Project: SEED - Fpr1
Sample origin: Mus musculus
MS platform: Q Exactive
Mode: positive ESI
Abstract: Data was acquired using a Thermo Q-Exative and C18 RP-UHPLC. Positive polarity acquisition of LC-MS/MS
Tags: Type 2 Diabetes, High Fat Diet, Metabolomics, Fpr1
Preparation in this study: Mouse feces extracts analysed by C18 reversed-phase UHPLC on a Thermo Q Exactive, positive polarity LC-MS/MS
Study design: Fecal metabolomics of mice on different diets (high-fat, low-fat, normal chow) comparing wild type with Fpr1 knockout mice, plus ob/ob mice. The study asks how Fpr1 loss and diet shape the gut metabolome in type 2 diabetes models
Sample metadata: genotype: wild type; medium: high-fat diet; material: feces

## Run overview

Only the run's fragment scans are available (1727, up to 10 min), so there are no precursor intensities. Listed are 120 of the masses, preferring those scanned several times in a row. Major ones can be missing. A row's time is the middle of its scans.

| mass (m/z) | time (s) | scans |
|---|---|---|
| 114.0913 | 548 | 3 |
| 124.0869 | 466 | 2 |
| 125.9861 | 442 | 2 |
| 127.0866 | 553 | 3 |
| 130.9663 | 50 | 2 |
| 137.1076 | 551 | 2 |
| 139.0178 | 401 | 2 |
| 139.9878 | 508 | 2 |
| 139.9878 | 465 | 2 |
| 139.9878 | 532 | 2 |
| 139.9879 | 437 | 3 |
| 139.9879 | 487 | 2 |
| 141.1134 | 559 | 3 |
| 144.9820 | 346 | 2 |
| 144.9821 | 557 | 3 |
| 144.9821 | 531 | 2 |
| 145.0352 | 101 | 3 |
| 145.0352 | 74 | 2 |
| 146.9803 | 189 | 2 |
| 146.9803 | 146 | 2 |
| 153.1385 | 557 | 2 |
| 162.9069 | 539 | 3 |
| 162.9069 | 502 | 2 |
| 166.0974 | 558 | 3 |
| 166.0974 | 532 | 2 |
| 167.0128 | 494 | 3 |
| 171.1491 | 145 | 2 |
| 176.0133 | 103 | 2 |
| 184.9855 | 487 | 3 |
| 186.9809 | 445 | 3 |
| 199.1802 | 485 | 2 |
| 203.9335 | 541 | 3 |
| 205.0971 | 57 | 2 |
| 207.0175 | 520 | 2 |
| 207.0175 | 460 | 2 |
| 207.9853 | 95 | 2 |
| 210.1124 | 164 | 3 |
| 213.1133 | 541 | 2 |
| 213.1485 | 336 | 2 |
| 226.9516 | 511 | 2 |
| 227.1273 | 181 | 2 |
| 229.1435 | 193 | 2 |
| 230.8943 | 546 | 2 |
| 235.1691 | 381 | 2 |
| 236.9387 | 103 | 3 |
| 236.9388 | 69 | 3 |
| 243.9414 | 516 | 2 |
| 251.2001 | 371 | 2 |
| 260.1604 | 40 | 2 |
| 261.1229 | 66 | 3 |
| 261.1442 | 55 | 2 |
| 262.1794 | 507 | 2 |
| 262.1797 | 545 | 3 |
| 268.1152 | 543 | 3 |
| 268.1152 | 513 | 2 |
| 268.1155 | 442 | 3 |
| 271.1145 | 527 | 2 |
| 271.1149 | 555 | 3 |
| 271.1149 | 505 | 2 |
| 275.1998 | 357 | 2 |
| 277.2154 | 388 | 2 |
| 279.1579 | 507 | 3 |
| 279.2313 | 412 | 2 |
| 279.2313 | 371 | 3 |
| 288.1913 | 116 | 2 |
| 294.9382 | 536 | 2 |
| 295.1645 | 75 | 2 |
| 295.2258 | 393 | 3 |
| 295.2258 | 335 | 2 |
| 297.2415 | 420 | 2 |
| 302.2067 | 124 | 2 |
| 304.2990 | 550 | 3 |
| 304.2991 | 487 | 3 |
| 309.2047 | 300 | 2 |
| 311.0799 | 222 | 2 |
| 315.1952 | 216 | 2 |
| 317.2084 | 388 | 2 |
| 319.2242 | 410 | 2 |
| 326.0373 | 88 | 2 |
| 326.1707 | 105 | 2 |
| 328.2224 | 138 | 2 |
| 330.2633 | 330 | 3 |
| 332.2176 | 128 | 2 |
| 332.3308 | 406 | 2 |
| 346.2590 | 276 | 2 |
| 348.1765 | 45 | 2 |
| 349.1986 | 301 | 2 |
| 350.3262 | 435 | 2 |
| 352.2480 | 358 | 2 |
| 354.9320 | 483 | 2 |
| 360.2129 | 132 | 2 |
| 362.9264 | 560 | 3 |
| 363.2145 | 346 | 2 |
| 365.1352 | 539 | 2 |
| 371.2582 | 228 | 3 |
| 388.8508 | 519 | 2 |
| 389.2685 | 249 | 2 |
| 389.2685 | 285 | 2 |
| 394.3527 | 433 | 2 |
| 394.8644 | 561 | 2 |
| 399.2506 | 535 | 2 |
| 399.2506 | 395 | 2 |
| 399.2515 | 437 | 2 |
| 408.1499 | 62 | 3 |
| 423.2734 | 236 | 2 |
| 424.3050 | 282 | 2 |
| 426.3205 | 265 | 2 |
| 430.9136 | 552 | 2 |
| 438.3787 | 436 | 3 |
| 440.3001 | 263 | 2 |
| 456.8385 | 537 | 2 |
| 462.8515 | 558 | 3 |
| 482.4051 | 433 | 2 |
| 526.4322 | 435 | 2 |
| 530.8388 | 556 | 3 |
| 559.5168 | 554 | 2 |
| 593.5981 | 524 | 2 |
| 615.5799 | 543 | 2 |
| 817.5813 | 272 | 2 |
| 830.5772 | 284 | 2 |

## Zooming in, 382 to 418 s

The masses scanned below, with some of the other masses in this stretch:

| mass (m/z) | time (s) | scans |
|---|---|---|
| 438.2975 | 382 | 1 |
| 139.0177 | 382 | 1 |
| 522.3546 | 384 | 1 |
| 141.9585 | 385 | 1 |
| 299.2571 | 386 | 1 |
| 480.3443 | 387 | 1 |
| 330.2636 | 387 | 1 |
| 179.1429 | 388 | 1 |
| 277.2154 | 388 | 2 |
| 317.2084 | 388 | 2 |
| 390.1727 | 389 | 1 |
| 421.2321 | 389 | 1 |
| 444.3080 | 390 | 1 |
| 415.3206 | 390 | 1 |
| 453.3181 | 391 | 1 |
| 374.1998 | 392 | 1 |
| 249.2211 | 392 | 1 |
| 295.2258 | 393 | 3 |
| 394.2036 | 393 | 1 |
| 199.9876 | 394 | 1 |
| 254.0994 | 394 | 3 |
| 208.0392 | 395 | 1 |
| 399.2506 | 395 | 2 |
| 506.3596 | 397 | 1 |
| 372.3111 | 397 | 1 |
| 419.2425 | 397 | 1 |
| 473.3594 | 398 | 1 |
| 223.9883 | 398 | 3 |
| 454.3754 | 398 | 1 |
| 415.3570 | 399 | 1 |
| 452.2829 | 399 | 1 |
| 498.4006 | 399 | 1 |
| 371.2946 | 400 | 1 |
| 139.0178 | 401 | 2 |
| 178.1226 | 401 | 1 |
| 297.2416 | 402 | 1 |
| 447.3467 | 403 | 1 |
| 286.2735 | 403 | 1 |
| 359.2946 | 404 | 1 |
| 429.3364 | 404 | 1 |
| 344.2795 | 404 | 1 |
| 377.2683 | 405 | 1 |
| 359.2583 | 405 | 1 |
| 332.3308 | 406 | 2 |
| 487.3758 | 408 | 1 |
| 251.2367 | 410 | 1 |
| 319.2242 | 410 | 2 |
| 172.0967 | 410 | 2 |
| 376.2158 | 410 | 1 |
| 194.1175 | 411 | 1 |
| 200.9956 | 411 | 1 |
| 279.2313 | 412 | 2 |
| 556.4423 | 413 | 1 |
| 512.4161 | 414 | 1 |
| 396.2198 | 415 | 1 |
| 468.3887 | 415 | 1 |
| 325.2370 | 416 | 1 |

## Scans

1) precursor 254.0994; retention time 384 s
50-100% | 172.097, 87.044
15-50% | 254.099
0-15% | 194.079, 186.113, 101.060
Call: [M+Na]+ of C10H17NO5; best candidate, uncertain: 2-[acetyl(2-acetyloxyethyl)amino]ethyl acetate, CC(=O)OCCN(CCOC(C)=O)C(C)=O. Estimated probability 0.65. Class: Carboxylic acids and derivatives.
Peak formulas, by exact mass:
87.044 C4H7O2+
101.060 C5H9O2+
172.097 C8H14NO3+ (loss of C2H3NaO2)
186.113 C9H16NO3+ (loss of CHNaO2)
194.079 C8H13NNaO3+ (loss of C2H4O2)
254.099 C10H17NNaO5+ (precursor)
Possible structures for C10H17NO5 [M+Na]+ (probability):
2-[acetyl(2-acetyloxyethyl)amino]ethyl acetate, CC(=O)OCCN(CCOC(C)=O)C(C)=O 65%
not listed 35%

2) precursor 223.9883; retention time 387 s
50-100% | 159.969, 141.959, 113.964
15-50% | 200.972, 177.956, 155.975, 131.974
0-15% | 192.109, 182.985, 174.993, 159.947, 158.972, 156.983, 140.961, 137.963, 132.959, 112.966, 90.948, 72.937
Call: Likely inorganic or metal-containing ion. Estimated probability 0.80.

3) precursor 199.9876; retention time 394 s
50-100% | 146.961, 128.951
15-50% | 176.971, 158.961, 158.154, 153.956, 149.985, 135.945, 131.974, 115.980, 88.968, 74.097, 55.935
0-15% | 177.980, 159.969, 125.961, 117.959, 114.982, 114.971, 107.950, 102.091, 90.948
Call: Likely inorganic or metal-containing ion. Estimated probability 0.80.

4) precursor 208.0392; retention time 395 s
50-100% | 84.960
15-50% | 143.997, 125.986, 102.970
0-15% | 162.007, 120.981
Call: Likely calcium adduct ion: CaC7H10N3O2+. Estimated probability 0.80.

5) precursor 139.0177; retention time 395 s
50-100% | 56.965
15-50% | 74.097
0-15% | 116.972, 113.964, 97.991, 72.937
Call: Likely inorganic or metal-containing ion. Estimated probability 0.80.

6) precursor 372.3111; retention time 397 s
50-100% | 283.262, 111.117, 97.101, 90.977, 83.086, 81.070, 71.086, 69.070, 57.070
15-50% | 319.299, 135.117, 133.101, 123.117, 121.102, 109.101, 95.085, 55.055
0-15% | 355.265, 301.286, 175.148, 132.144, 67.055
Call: The ion is C21H42NO4+. Estimated probability 0.96.
Peak formulas, by exact mass:
55.055 C4H7+
57.070 C4H9+
67.055 C5H7+
69.070 C5H9+
71.086 C5H11+
81.070 C6H9+
83.086 C6H11+
95.085 C7H11+
97.101 C7H13+
109.101 C8H13+
111.117 C8H15+
121.102 C9H13+
123.117 C9H15+
133.101 C10H13+
135.117 C10H15+
175.148 C13H19+
283.262 C18H35O2+ (loss of C3H7NO2)

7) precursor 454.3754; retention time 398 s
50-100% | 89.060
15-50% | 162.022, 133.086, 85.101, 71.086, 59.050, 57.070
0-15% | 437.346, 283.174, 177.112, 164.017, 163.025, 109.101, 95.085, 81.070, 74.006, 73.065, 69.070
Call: [M+NH4]+ of C23H48O7; a weak lead is CCCCCCCCCCCOCCOCCOCCOCCOCCOCCO or something close to it. Estimated probability 0.64. Class: Organooxygen compounds.
Peak formulas, by exact mass:
57.070 C4H9+
59.050 C3H7O+
69.070 C5H9+
71.086 C5H11+
73.065 C4H9O+
81.070 C6H9+
85.101 C6H13+
89.060 C4H9O2+
95.085 C7H11+
109.101 C8H13+
133.086 C6H13O3+
177.112 C8H17O4+
283.174 C12H27O7+
437.346 C23H49O7+ (loss of NH3)

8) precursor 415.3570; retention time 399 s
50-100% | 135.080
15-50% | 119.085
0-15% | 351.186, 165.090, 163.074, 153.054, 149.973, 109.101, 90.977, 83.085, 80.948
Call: Tentative composition C28H47O2+. This scan alone may not settle the call. Estimated probability 0.89.
Peak formulas, by exact mass:
83.085 C6H11+
109.101 C8H13+
119.085 C9H11+
135.080 C9H11O+
163.074 C10H11O2+
165.090 C10H13O2+

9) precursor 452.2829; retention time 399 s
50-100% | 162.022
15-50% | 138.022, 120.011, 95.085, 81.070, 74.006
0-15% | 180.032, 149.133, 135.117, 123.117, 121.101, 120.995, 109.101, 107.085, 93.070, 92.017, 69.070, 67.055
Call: [M+H]+ of C25H41NO4S; best candidate, uncertain: CC(=O)NC(CS(=O)CC=C(C)CCC=C(C)CCC=C(C)CCC=C(C)C)C(=O)O. Estimated probability 0.53.
Peak formulas, by exact mass:
67.055 C5H7+
69.070 C5H9+
74.006 C2H4NS+
81.070 C6H9+
92.017 C2H6NOS+
93.070 C7H9+
95.085 C7H11+
107.085 C8H11+
109.101 C8H13+
120.011 C3H6NO2S+
120.995 C3H5O3S+
121.101 C9H13+
123.117 C9H15+
135.117 C10H15+
138.022 C3H8NO3S+
149.133 C11H17+
162.022 C5H8NO3S+
180.032 C5H10NO4S+
Possible structures for C25H41NO4S [M+H]+ (probability):
CC(=O)NC(CS(=O)CC=C(C)CCC=C(C)CCC=C(C)CCC=C(C)C)C(=O)O 53%
not listed 47%

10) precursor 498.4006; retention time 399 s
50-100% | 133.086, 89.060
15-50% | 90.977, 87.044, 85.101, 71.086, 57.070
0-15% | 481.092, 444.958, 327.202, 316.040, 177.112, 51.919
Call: [M+NH4]+ of C25H52O8; a weak lead is CCCCCCCCCCCOCCOCCOCCOCCOCCOCCOCCO or something close to it. Estimated probability 0.69.
Peak formulas, by exact mass:
57.070 C4H9+
71.086 C5H11+
85.101 C6H13+
87.044 C4H7O2+
89.060 C4H9O2+
133.086 C6H13O3+
177.112 C8H17O4+
327.202 C14H31O8+

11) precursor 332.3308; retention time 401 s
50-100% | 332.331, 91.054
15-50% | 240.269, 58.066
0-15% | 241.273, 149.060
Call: Likely Benzyl-dimethyl-tetradecylammonium, CCCCCCCCCCCCCC[N+](C)(C)Cc1ccccc1 or a close isomer (C23H42N, [M]+). Estimated probability 0.78.
Peak formulas, by exact mass:
58.066 C3H8N+
91.054 C7H7+
240.269 C16H34N+ (loss of C7H8)
332.331 C23H42N+ (precursor)

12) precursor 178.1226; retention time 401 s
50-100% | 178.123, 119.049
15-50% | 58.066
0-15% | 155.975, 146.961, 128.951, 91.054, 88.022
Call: Ion C11H16NO+, likely [M]+ of C11H16NO; structure open. This scan alone may not settle the call. Estimated probability 0.82.
Peak formulas, by exact mass:
58.066 C3H8N+
91.054 C7H7+ (loss of C4H9NO)
119.049 C8H7O+ (loss of C3H9N)
178.123 C11H16NO+ (precursor)
Possible structures for C11H16NO [M]+ (probability):
(2-formylphenyl)methyl-trimethylazanium, C[N+](C)(C)Cc1ccccc1C=O 31%
trimethyl(phenacyl)azanium, C[N+](C)(C)CC(=O)c1ccccc1 12%
(3-formylphenyl)methyl-trimethylazanium, C[N+](C)(C)Cc1cccc(C=O)c1 11%
(4-formylphenyl)methyl-trimethylazanium, C[N+](C)(C)Cc1ccc(C=O)cc1 9%
not listed 37%

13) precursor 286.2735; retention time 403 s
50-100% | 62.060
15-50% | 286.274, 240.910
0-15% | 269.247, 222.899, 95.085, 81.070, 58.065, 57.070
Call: Level 3: NAE 15:0 | C17H35NO2 | [M+H]+.
Peak formulas, by exact mass:
57.070 C4H9+
58.065 C3H8N+
62.060 C2H8NO+
81.070 C6H9+
95.085 C7H11+
269.247 C17H33O2+ (loss of NH3)
286.274 C17H36NO2+ (precursor)

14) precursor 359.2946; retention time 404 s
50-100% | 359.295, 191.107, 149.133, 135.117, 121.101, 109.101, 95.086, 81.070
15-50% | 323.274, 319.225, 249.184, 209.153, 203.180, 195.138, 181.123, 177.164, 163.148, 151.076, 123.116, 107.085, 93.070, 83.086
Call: The ion is C24H39O2+. Estimated probability 1.00. Class: Steroids and steroid derivatives.
Peak formulas, by exact mass:
81.070 C6H9+
83.086 C6H11+
93.070 C7H9+
95.086 C7H11+
107.085 C8H11+
109.101 C8H13+
121.101 C9H13+
123.116 C9H15+
135.117 C10H15+
149.133 C11H17+
151.076 C9H11O2+
163.148 C12H19+
177.164 C13H21+
181.123 C11H17O2+
191.107 C12H15O2+
195.138 C12H19O2+
203.180 C15H23+
209.153 C13H21O2+
249.184 C16H25O2+
323.274 C24H35+ (loss of 2 H2O)
359.295 C24H39O2+ (precursor)

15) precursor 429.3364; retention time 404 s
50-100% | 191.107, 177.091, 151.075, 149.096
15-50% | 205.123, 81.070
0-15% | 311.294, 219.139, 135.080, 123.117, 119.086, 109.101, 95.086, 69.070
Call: The ion is C28H45O3+. Estimated probability 0.99. Class: Prenol lipids.
Peak formulas, by exact mass:
69.070 C5H9+
81.070 C6H9+
95.086 C7H11+
109.101 C8H13+
119.086 C9H11+
123.117 C9H15+
135.080 C9H11O+
149.096 C10H13O+
151.075 C9H11O2+
177.091 C11H13O2+
191.107 C12H15O2+
205.123 C13H17O2+
219.139 C14H19O2+
311.294 C20H39O2+

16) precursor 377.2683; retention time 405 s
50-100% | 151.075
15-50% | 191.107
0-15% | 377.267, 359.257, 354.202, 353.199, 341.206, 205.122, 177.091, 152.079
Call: [M+H]+ of C23H36O4; best candidate, uncertain: 9'-Carboxy-gamma-chromanol, Cc1c(O)cc2c(c1C)OC(C)(CCCC(C)CCCC(C)C(=O)O)CC2. Estimated probability 0.69. Class: Benzopyrans.
Peak formulas, by exact mass:
151.075 C9H11O2+
177.091 C11H13O2+
191.107 C12H15O2+
205.122 C13H17O2+
359.257 C23H35O3+ (loss of H2O)
377.267 C23H37O4+ (precursor)
Possible structures for C23H36O4 [M+H]+ (probability):
9'-Carboxy-gamma-chromanol, Cc1c(O)cc2c(c1C)OC(C)(CCCC(C)CCCC(C)C(=O)O)CC2 69%
not listed 31%

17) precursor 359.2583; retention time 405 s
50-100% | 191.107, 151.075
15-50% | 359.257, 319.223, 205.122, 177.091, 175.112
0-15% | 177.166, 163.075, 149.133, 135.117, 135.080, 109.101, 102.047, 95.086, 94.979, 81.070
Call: Appears at about the same time as scan 16, and the two masses fit one molecule, C23H36O4, as [M+H]+ there and [M+H-H2O]+ here. So this ion is probably C23H35O3+.
Peak formulas, by exact mass:
81.070 C6H9+
95.086 C7H11+
109.101 C8H13+
135.080 C9H11O+
135.117 C10H15+
149.133 C11H17+
151.075 C9H11O2+
163.075 C10H11O2+
175.112 C12H15O+
177.091 C11H13O2+
191.107 C12H15O2+
205.122 C13H17O2+
359.257 C23H35O3+ (precursor)

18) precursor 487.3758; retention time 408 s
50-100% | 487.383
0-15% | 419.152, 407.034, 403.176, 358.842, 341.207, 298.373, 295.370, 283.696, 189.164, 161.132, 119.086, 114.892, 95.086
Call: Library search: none. No confident formula. By mass alone: 119.086 C9H11+, 95.086 C7H11+.

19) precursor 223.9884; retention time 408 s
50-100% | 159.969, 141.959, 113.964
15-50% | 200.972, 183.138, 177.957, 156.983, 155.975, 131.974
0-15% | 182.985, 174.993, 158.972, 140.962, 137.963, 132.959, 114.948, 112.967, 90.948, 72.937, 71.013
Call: Likely inorganic or metal-containing ion. Estimated probability 0.80.

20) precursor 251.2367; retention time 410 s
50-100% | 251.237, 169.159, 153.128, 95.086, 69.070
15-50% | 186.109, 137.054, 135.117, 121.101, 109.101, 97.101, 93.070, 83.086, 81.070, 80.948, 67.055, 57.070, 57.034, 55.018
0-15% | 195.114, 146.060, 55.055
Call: Ion C17H31O+, likely [M+H]+ of C17H30O; structure open. Estimated probability 0.82. Class: Organooxygen compounds.
Peak formulas, by exact mass:
55.018 C3H3O+
55.055 C4H7+
57.034 C3H5O+
57.070 C4H9+
67.055 C5H7+
69.070 C5H9+
81.070 C6H9+
83.086 C6H11+
93.070 C7H9+
95.086 C7H11+
97.101 C7H13+
109.101 C8H13+
121.101 C9H13+
135.117 C10H15+
153.128 C10H17O+ (loss of C7H14)
169.159 C11H21O+ (loss of C6H10)
251.237 C17H31O+ (precursor)
Possible structures for C17H30O [M+H]+ (probability):
CCCCCCCCC(=O)C=CC1CCCCC1 (in silico) 11%
not listed 89%

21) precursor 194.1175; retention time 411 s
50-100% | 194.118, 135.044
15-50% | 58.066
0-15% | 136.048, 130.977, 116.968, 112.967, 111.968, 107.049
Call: [M]+ of C11H16NO2; best candidate, uncertain: (4-carboxyphenyl)methyl-trimethylazanium, C[N+](C)(C)Cc1ccc(C(=O)O)cc1. Estimated probability 0.56.
Peak formulas, by exact mass:
58.066 C3H8N+
107.049 C7H7O+ (loss of C4H9NO)
135.044 C8H7O2+ (loss of C3H9N)
194.118 C11H16NO2+ (precursor)
Possible structures for C11H16NO2 [M]+ (probability):
(4-carboxyphenyl)methyl-trimethylazanium, C[N+](C)(C)Cc1ccc(C(=O)O)cc1 56%
(3-carboxyphenyl)methyl-trimethylazanium, C[N+](C)(C)Cc1cccc(C(=O)O)c1 6%
not listed 38%

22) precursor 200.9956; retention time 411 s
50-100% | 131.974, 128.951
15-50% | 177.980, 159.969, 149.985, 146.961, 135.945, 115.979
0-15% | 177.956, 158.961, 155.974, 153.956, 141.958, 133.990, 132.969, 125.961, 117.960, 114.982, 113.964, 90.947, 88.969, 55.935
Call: Likely inorganic or metal-containing ion. Estimated probability 0.80.

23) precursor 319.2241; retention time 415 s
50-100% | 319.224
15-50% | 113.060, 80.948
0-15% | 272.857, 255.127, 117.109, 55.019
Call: Tentative composition C18H32NaO3+. This scan alone may not settle the call.

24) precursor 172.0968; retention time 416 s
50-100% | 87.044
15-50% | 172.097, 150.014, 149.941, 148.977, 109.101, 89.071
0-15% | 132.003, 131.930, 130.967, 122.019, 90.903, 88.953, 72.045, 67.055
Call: Tentative composition C8H14NO3+.

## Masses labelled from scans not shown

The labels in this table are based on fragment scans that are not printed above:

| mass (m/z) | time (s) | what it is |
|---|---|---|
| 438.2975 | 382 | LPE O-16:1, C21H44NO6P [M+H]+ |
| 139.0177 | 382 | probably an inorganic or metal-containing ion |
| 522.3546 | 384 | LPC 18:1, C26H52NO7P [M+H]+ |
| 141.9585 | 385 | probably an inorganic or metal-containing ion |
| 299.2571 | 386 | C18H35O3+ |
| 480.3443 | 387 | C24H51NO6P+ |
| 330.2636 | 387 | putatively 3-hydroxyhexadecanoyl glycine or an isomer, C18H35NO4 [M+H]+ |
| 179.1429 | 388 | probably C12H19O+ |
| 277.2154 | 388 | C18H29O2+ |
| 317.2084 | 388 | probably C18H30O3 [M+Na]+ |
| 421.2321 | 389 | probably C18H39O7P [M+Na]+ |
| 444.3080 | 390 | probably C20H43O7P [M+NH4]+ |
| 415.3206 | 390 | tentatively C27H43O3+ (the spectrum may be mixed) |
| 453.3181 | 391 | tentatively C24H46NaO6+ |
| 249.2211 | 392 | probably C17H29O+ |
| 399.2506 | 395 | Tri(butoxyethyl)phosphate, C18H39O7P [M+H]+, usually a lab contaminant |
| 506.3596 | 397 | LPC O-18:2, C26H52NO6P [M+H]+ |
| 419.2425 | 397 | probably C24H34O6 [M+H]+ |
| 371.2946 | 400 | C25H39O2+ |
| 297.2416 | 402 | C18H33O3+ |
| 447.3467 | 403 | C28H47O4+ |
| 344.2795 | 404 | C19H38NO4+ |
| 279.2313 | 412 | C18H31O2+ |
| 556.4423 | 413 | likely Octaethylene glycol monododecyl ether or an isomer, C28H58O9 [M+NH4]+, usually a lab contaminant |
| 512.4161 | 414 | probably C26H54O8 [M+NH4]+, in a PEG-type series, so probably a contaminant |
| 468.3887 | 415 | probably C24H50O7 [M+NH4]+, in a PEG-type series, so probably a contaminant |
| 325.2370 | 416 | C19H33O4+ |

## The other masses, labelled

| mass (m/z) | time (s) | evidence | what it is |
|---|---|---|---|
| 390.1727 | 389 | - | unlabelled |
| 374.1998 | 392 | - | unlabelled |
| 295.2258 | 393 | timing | probably [M+H]+ of the molecule that gives 317.2084 (C18H30O3) |
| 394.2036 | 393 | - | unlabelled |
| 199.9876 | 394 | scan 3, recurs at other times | probably an inorganic or metal-containing ion (perhaps background, or a peak's tail) |
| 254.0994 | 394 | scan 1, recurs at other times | tentatively 2-[acetyl(2-acetyloxyethyl)amino]ethyl acetate, C10H17NO5 [M+Na]+, usually a lab contaminant (perhaps background, or a peak's tail) |
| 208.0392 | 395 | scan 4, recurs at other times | probably a calcium adduct ion (perhaps background, or a peak's tail) |
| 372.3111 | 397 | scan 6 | C21H42NO4+ |
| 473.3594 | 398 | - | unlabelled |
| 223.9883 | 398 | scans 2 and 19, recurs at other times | probably an inorganic or metal-containing ion (perhaps background, or a peak's tail) |
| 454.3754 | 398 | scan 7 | tentatively CCCCCCCCCCCOCCOCCOCCOCCOCCOCCO or an isomer, C23H48O7 [M+NH4]+, usually a lab contaminant |
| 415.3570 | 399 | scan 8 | tentatively C28H47O2+ |
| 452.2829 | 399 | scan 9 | tentatively CC(=O)NC(CS(=O)CC=C(C)CCC=C(C)CCC=C(C)CCC=C(C)C)C(=O)O, C25H41NO4S [M+H]+ |
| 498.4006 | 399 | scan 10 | tentatively CCCCCCCCCCCOCCOCCOCCOCCOCCOCCOCCO or an isomer, C25H52O8 [M+NH4]+, usually a lab contaminant |
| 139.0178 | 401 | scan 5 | probably an inorganic or metal-containing ion |
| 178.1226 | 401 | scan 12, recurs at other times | probably C11H16NO [M]+ (perhaps background, or a peak's tail) |
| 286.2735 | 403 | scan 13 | NAE 15:0, C17H35NO2 [M+H]+ |
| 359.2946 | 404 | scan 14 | C24H39O2+ |
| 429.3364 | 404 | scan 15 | C28H45O3+ |
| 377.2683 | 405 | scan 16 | tentatively 9'-Carboxy-gamma-chromanol, C23H36O4 [M+H]+ |
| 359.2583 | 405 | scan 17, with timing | probably [M+H-H2O]+ of the molecule that gives 377.2683 (tentatively 9'-Carboxy-gamma-chromanol) |
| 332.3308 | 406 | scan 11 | likely Benzyl-dimethyl-tetradecylammonium or an isomer, C23H42N [M]+, usually a lab contaminant |
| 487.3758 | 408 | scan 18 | unlabelled |
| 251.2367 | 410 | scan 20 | probably C17H30O [M+H]+ |
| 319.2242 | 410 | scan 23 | tentatively C18H32NaO3+ |
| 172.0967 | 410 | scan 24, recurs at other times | tentatively C8H14NO3+ (perhaps background, or a peak's tail) |
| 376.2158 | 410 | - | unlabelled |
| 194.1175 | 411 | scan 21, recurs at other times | tentatively (4-carboxyphenyl)methyl-trimethylazanium, C11H16NO2 [M]+, usually a lab contaminant (perhaps background, or a peak's tail) |
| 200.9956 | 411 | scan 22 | probably an inorganic or metal-containing ion |
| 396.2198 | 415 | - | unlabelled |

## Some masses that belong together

- At 388 s, 2 masses probably come from one molecule, C18H30O3: 317.2084 [M+Na]+ and 295.2258 [M+H]+.
- At 405 s, 2 masses probably come from one molecule, tentatively 9'-Carboxy-gamma-chromanol (C23H36O4): 377.2683 [M+H]+ and 359.2583 [M+H-H2O]+.